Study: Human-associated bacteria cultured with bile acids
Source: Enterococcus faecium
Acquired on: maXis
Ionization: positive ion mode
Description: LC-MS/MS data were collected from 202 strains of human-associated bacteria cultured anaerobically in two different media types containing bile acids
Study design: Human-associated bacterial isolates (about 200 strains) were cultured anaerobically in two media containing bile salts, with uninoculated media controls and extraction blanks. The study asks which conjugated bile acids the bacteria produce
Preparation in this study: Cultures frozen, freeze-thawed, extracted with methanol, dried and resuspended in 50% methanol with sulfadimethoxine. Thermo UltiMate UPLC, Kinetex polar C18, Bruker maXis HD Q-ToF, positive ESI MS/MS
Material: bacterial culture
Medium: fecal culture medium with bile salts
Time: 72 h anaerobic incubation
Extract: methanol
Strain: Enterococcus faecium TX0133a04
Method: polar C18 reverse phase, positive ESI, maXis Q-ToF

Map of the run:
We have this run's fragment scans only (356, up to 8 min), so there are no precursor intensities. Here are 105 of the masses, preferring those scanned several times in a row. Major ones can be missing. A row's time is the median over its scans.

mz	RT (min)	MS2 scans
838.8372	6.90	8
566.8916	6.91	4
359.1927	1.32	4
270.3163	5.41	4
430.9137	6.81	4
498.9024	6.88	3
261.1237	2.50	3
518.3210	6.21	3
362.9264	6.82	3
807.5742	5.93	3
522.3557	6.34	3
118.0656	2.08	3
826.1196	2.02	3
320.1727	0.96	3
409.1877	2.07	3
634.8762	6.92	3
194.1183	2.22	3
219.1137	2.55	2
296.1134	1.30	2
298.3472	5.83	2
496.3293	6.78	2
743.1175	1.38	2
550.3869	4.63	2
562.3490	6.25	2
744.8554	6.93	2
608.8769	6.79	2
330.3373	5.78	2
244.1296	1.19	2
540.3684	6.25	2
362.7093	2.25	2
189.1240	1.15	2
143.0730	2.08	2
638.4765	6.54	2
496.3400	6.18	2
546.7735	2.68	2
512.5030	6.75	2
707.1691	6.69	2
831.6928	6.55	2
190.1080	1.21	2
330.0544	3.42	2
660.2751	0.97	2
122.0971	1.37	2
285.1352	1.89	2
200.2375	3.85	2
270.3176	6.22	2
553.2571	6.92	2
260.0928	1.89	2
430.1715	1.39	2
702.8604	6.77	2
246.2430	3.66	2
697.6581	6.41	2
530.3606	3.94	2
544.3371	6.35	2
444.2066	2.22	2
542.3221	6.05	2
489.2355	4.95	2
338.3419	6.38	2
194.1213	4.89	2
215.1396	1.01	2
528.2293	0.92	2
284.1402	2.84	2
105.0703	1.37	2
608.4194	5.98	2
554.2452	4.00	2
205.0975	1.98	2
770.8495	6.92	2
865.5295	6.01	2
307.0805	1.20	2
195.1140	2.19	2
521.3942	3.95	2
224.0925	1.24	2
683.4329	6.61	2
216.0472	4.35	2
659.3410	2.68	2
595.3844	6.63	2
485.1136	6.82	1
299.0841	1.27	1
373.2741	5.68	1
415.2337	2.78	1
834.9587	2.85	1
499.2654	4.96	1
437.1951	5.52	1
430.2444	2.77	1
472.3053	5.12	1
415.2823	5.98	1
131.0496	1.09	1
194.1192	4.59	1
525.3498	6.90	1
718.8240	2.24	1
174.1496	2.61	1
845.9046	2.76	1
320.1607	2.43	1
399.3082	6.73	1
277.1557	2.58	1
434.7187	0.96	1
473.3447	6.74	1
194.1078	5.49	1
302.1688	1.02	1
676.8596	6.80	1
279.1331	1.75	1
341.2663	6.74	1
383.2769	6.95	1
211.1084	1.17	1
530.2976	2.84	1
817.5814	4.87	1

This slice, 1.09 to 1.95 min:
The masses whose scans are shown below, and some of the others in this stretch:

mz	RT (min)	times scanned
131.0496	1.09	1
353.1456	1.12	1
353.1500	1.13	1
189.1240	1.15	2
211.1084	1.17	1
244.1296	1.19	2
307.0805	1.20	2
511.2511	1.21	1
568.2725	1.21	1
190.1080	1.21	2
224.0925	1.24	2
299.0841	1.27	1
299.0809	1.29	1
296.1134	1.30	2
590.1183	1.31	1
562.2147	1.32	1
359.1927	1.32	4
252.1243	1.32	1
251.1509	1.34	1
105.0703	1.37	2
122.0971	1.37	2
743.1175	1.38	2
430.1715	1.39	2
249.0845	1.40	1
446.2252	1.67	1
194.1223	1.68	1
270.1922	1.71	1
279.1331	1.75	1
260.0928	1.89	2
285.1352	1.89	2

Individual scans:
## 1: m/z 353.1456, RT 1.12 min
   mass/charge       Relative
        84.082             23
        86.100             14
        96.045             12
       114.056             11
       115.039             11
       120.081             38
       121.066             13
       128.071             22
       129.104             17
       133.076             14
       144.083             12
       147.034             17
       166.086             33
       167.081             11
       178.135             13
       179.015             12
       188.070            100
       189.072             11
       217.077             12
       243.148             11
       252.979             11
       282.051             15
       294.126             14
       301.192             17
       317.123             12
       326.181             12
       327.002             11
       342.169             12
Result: By mass alone: 133.076 C8H9N2+, 129.104 C6H13N2O+, 128.071 C6H10NO2+, 120.081 C8H10N+, 84.082 C5H10N+. No confident formula. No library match.

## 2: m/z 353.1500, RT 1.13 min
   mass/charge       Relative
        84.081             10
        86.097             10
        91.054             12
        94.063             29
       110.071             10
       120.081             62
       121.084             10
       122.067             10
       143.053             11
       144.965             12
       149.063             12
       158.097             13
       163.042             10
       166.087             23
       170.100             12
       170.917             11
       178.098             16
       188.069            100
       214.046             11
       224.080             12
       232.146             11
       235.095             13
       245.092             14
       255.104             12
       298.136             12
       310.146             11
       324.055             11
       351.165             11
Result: Precursor loses HNCO to 310.146. Assigned product ions: 245.092 C13H13N2O3+, 166.087 C9H12NO2+, 120.081 C8H10N+. Ion formula probably C20H21N2O4+.

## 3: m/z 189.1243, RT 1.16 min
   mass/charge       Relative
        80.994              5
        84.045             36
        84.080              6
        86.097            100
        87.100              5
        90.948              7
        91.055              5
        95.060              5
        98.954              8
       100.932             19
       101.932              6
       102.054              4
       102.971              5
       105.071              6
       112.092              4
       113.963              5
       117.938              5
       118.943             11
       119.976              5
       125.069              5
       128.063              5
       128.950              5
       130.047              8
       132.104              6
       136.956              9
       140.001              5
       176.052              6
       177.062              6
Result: Peaks explained: 95.060 C5H7N2+, 91.055 C7H7+, 86.097 C5H12N+, 84.045 C4H6NO+. Ion C8H17N2O3+, likely [M+H]+ of C8H16N2O3; structure open.
Structure candidates for C8H16N2O3 [M+H]+, most likely first: 7% Gly-Leu, CC(C)CC(NC(=O)CN)C(=O)O | 3% Gly-Ile, CCC(C)C(NC(=O)CN)C(=O)O | 90% none of these

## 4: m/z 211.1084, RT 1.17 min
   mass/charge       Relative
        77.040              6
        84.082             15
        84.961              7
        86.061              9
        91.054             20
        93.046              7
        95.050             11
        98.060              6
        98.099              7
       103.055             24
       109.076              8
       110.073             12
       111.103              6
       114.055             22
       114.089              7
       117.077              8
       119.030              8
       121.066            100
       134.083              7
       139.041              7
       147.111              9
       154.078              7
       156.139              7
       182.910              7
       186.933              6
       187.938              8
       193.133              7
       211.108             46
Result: Fragment formulas: 121.066 C8H9O+, 114.055 C5H8NO2+, 103.055 C8H7+, 91.054 C7H7+. Ion formula probably C10H15N2O3+.

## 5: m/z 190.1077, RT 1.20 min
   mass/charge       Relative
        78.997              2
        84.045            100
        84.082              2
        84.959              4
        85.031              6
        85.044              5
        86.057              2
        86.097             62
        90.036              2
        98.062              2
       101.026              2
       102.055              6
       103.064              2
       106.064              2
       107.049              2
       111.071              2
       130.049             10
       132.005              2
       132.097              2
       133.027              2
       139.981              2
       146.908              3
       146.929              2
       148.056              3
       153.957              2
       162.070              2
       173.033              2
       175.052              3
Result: The ion is C8H16NO4+. Likely class: Carboxylic acids and derivatives. This scan alone may not settle the call.

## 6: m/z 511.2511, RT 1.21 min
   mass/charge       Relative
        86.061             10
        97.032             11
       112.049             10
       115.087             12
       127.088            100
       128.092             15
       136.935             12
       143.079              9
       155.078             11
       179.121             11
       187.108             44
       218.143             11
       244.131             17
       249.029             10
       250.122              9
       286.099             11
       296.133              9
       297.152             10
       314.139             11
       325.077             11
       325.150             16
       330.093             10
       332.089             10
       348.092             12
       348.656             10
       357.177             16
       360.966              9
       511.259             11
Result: [M+H]+ of C22H34N6O8; a weak lead is CC(NC(=O)C1CCCN1C(=O)CNC(=O)C1CC(O)CN1C(=O)C1CCCN1C(=O)CN)C(=O)O or something close to it. Likely class: Polypeptides. This scan alone may not settle the call.
Structure candidates for C22H34N6O8 [M+H]+, most likely first: 39% CC(NC(=O)C1CCCN1C(=O)CNC(=O)C1CC(O)CN1C(=O)C1CCCN1C(=O)CN)C(=O)O | 61% none of these

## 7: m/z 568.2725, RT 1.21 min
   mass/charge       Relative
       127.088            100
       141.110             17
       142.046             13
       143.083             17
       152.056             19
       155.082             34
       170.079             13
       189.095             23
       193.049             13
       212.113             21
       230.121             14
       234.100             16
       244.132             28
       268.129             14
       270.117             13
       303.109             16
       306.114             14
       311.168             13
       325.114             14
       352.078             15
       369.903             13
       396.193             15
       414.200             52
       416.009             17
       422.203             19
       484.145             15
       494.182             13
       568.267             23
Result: Ion C24H38N7O9+, likely [M+H]+ of C24H37N7O9; structure open. Likely class: Polypeptides. This scan alone may not settle the call.

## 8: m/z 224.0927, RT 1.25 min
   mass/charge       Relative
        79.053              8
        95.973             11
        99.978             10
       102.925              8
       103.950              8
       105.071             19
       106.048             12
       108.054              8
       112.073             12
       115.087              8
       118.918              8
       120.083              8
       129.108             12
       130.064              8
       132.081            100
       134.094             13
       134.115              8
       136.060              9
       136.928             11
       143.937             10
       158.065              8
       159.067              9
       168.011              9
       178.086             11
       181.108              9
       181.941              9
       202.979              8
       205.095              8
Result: Fragments: 132.081 C9H10N+, 105.071 C8H9+. Ion formula probably C11H14NO4+.

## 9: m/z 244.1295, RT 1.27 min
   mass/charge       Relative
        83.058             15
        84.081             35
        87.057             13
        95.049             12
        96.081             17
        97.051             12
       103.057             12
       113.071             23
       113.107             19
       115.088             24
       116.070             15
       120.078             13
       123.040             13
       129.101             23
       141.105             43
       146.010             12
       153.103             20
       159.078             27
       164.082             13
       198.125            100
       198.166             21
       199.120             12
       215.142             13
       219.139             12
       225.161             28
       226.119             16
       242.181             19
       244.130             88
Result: Precursor loses CH2O2 to 198.125, C5H7NO3 to 115.088. Fragment formulas: 198.125 C9H16N3O2+, 159.078 C6H11N2O3+, 84.081 C5H10N+. Ion formula probably C10H18N3O4+. Likely class: Carboxylic acids and derivatives.

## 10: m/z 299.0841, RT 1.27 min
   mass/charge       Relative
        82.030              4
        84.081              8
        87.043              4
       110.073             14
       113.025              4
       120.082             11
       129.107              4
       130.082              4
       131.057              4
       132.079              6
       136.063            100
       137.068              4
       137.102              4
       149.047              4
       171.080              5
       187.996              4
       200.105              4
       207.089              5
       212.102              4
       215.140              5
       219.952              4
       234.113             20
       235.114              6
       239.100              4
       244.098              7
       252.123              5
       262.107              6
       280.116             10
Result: By mass alone: 120.082 C8H10N+, 84.081 C5H10N+. No confident formula. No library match.

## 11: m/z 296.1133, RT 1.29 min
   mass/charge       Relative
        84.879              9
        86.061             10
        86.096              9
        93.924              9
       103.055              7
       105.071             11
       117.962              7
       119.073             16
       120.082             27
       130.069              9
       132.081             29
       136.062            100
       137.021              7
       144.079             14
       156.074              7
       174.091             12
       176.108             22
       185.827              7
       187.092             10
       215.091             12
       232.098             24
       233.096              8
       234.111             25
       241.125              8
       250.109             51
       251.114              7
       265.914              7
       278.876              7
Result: Precursor loses CH2O2 to 250.109, CH2O2 + H2O to 232.098, C6H8O6 to 120.082. Assigned ions: 250.109 C13H16NO4+, 136.062 C4H10NO4+. Ion formula probably C14H18NO6+.
Structure candidates for C14H17NO6 [M+H]+, most likely first: 15% O=C(O)CCC(C(=O)O)N1C(=O)C2C3CCC(C3)C2C1=O | 5% 2-[[(1R)-1-carboxy-2-phenylethyl]amino]pentanedioic acid, O=C(O)CCC(NC(Cc1ccccc1)C(=O)O)C(=O)O | 80% none of these

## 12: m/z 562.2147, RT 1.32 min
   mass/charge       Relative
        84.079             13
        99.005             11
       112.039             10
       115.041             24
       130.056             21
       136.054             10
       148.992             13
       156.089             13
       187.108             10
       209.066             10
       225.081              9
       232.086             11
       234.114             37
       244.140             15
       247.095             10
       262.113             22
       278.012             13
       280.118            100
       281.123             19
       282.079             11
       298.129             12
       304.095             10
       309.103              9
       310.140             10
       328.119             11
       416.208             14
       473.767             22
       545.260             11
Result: Ion formula probably C24H36NO14+. This scan alone may not settle the call.

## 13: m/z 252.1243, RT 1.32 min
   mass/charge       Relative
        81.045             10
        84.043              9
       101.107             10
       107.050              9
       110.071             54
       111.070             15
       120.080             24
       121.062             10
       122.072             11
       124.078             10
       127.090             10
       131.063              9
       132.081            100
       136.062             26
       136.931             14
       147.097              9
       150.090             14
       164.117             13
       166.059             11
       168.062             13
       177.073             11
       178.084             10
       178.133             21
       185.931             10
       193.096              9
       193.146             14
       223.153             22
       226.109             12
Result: The ion is C13H18NO4+. This scan alone may not settle the call. Some main peaks are unassigned, so the spectrum may be mixed.

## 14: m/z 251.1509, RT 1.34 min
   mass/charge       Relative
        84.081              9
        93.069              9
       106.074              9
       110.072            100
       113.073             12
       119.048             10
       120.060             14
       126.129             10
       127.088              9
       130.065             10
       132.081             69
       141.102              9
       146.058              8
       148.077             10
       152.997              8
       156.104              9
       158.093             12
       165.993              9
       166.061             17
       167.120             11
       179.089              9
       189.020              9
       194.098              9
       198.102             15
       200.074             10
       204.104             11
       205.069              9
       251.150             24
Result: Ion C12H19N4O2+, likely [M+H]+ of C12H18N4O2; structure open. This scan alone may not settle the call.
Structure candidates for C12H18N4O2 [M+H]+, most likely first: 11% Cyclo(histidyl-leucyl), CC(C)CC1NC(=O)C(Cc2cnc[nH]2)NC1=O | 89% none of these

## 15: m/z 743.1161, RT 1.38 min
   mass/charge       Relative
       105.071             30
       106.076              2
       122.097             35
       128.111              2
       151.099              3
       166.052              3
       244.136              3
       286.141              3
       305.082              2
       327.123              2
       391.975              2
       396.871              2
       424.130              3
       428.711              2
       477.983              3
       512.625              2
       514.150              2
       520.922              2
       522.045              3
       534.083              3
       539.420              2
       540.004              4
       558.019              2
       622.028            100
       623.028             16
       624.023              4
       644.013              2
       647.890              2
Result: By mass alone: 122.097 C8H12N+, 105.071 C8H9+. No confident formula. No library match.

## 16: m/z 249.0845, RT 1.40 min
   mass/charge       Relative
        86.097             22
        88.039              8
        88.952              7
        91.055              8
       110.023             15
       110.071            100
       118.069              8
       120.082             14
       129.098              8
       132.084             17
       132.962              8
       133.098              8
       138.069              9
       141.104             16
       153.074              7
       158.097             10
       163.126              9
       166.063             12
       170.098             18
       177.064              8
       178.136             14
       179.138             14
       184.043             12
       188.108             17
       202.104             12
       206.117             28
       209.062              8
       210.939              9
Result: Assigned ions: 141.104 C7H13N2O+, 120.082 C8H10N+, 86.097 C5H12N+. Ion formula probably C10H14N2NaO4+.

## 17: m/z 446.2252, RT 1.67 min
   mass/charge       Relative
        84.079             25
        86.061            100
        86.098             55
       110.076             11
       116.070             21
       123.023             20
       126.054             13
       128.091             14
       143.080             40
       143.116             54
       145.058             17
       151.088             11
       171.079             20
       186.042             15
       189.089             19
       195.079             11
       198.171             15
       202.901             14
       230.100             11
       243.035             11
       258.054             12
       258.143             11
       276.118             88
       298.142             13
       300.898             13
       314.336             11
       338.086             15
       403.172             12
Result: Ion C18H32N5O8+, likely [M+H]+ of C18H31N5O8; structure open. This scan alone may not settle the call.
Structure candidates for C18H31N5O8 [M+H]+, most likely first: 7% CC(C)CC(NC(=O)CN)C(=O)N1CC(O)CC1C(=O)NCC(=O)NC(CO)C(=O)O (in silico) | 3% CCC(C)C(NC(=O)CN)C(=O)N1CC(O)CC1C(=O)NCC(=O)NC(CO)C(=O)O (in silico) | 90% none of these

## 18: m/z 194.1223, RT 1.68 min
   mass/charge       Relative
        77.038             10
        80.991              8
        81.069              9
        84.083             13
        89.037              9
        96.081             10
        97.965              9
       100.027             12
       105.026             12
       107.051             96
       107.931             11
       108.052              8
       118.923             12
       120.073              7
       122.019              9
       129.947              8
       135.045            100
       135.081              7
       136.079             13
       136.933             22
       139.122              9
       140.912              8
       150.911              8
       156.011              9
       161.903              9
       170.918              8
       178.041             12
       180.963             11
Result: No confident formula. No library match.

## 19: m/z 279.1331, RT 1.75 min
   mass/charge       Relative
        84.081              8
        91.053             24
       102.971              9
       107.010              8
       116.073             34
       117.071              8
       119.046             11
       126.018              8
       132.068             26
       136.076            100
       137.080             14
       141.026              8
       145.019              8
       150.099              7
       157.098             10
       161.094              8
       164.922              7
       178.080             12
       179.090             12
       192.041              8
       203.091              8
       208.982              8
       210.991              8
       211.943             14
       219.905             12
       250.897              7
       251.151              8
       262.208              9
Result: Peaks explained: 157.098 C7H13N2O2+, 136.076 C8H10NO+, 119.046 C3H7N2O3+, 117.071 C9H9+, 84.081 C5H10N+. Ion C14H19N2O4+, likely [M+H]+ of C14H18N2O4; structure open.

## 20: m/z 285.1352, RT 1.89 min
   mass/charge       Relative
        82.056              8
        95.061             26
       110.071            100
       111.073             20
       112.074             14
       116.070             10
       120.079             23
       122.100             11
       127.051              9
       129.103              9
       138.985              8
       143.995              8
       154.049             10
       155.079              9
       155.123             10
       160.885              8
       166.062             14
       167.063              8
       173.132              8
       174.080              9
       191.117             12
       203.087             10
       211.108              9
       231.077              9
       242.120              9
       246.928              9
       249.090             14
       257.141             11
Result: Precursor loses CO to 257.141. Peaks explained: 110.071 C5H8N3+, 95.061 C5H7N2+. Ion formula probably C15H17N4O2+.
Structure candidates for C15H16N4O2 [M+H]+, most likely first: 40% CYCLO(-HIS-PHE), O=C1NC(Cc2cnc[nH]2)C(=O)NC1Cc1ccccc1 | 60% none of these

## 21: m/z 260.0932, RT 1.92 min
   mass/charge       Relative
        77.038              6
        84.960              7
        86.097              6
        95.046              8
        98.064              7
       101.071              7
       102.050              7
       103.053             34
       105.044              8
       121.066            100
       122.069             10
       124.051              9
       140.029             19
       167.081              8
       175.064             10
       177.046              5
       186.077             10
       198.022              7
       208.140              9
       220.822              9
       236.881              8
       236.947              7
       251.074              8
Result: Ion formula probably C14H14NO4+. This scan alone may not settle the call.

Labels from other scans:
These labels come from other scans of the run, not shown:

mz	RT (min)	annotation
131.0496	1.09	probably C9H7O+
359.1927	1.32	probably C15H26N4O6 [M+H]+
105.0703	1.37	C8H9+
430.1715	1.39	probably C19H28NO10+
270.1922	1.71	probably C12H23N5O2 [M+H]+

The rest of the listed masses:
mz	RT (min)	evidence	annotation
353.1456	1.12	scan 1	no label
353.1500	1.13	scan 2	tentatively C20H21N2O4+
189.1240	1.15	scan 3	probably C8H16N2O3 [M+H]+
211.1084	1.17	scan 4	tentatively C10H15N2O3+
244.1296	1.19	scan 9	tentatively C10H18N3O4+
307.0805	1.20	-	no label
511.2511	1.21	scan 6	tentatively CC(NC(=O)C1CCCN1C(=O)CNC(=O)C1CC(O)CN1C(=O)C1CCCN1C(=O)CN)C(=O)O or an isomer, C22H34N6O8 [M+H]+
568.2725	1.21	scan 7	probably C24H37N7O9 [M+H]+
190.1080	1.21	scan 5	probably C8H16NO4+
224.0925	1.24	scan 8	tentatively C11H14NO4+
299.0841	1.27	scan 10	no label
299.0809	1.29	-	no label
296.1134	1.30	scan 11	tentatively C14H18NO6+
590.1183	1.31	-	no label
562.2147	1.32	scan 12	tentatively C24H36NO14+
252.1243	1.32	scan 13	probably C13H18NO4+ (the spectrum may be mixed)
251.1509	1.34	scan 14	probably C12H18N4O2 [M+H]+
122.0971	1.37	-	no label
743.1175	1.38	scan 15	no label
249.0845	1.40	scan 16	tentatively C10H14N2NaO4+
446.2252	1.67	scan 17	probably C18H31N5O8 [M+H]+
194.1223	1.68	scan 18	no label
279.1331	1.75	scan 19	probably C14H18N2O4 [M+H]+
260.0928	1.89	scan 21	tentatively C14H14NO4+
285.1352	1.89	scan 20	tentatively C15H17N4O2+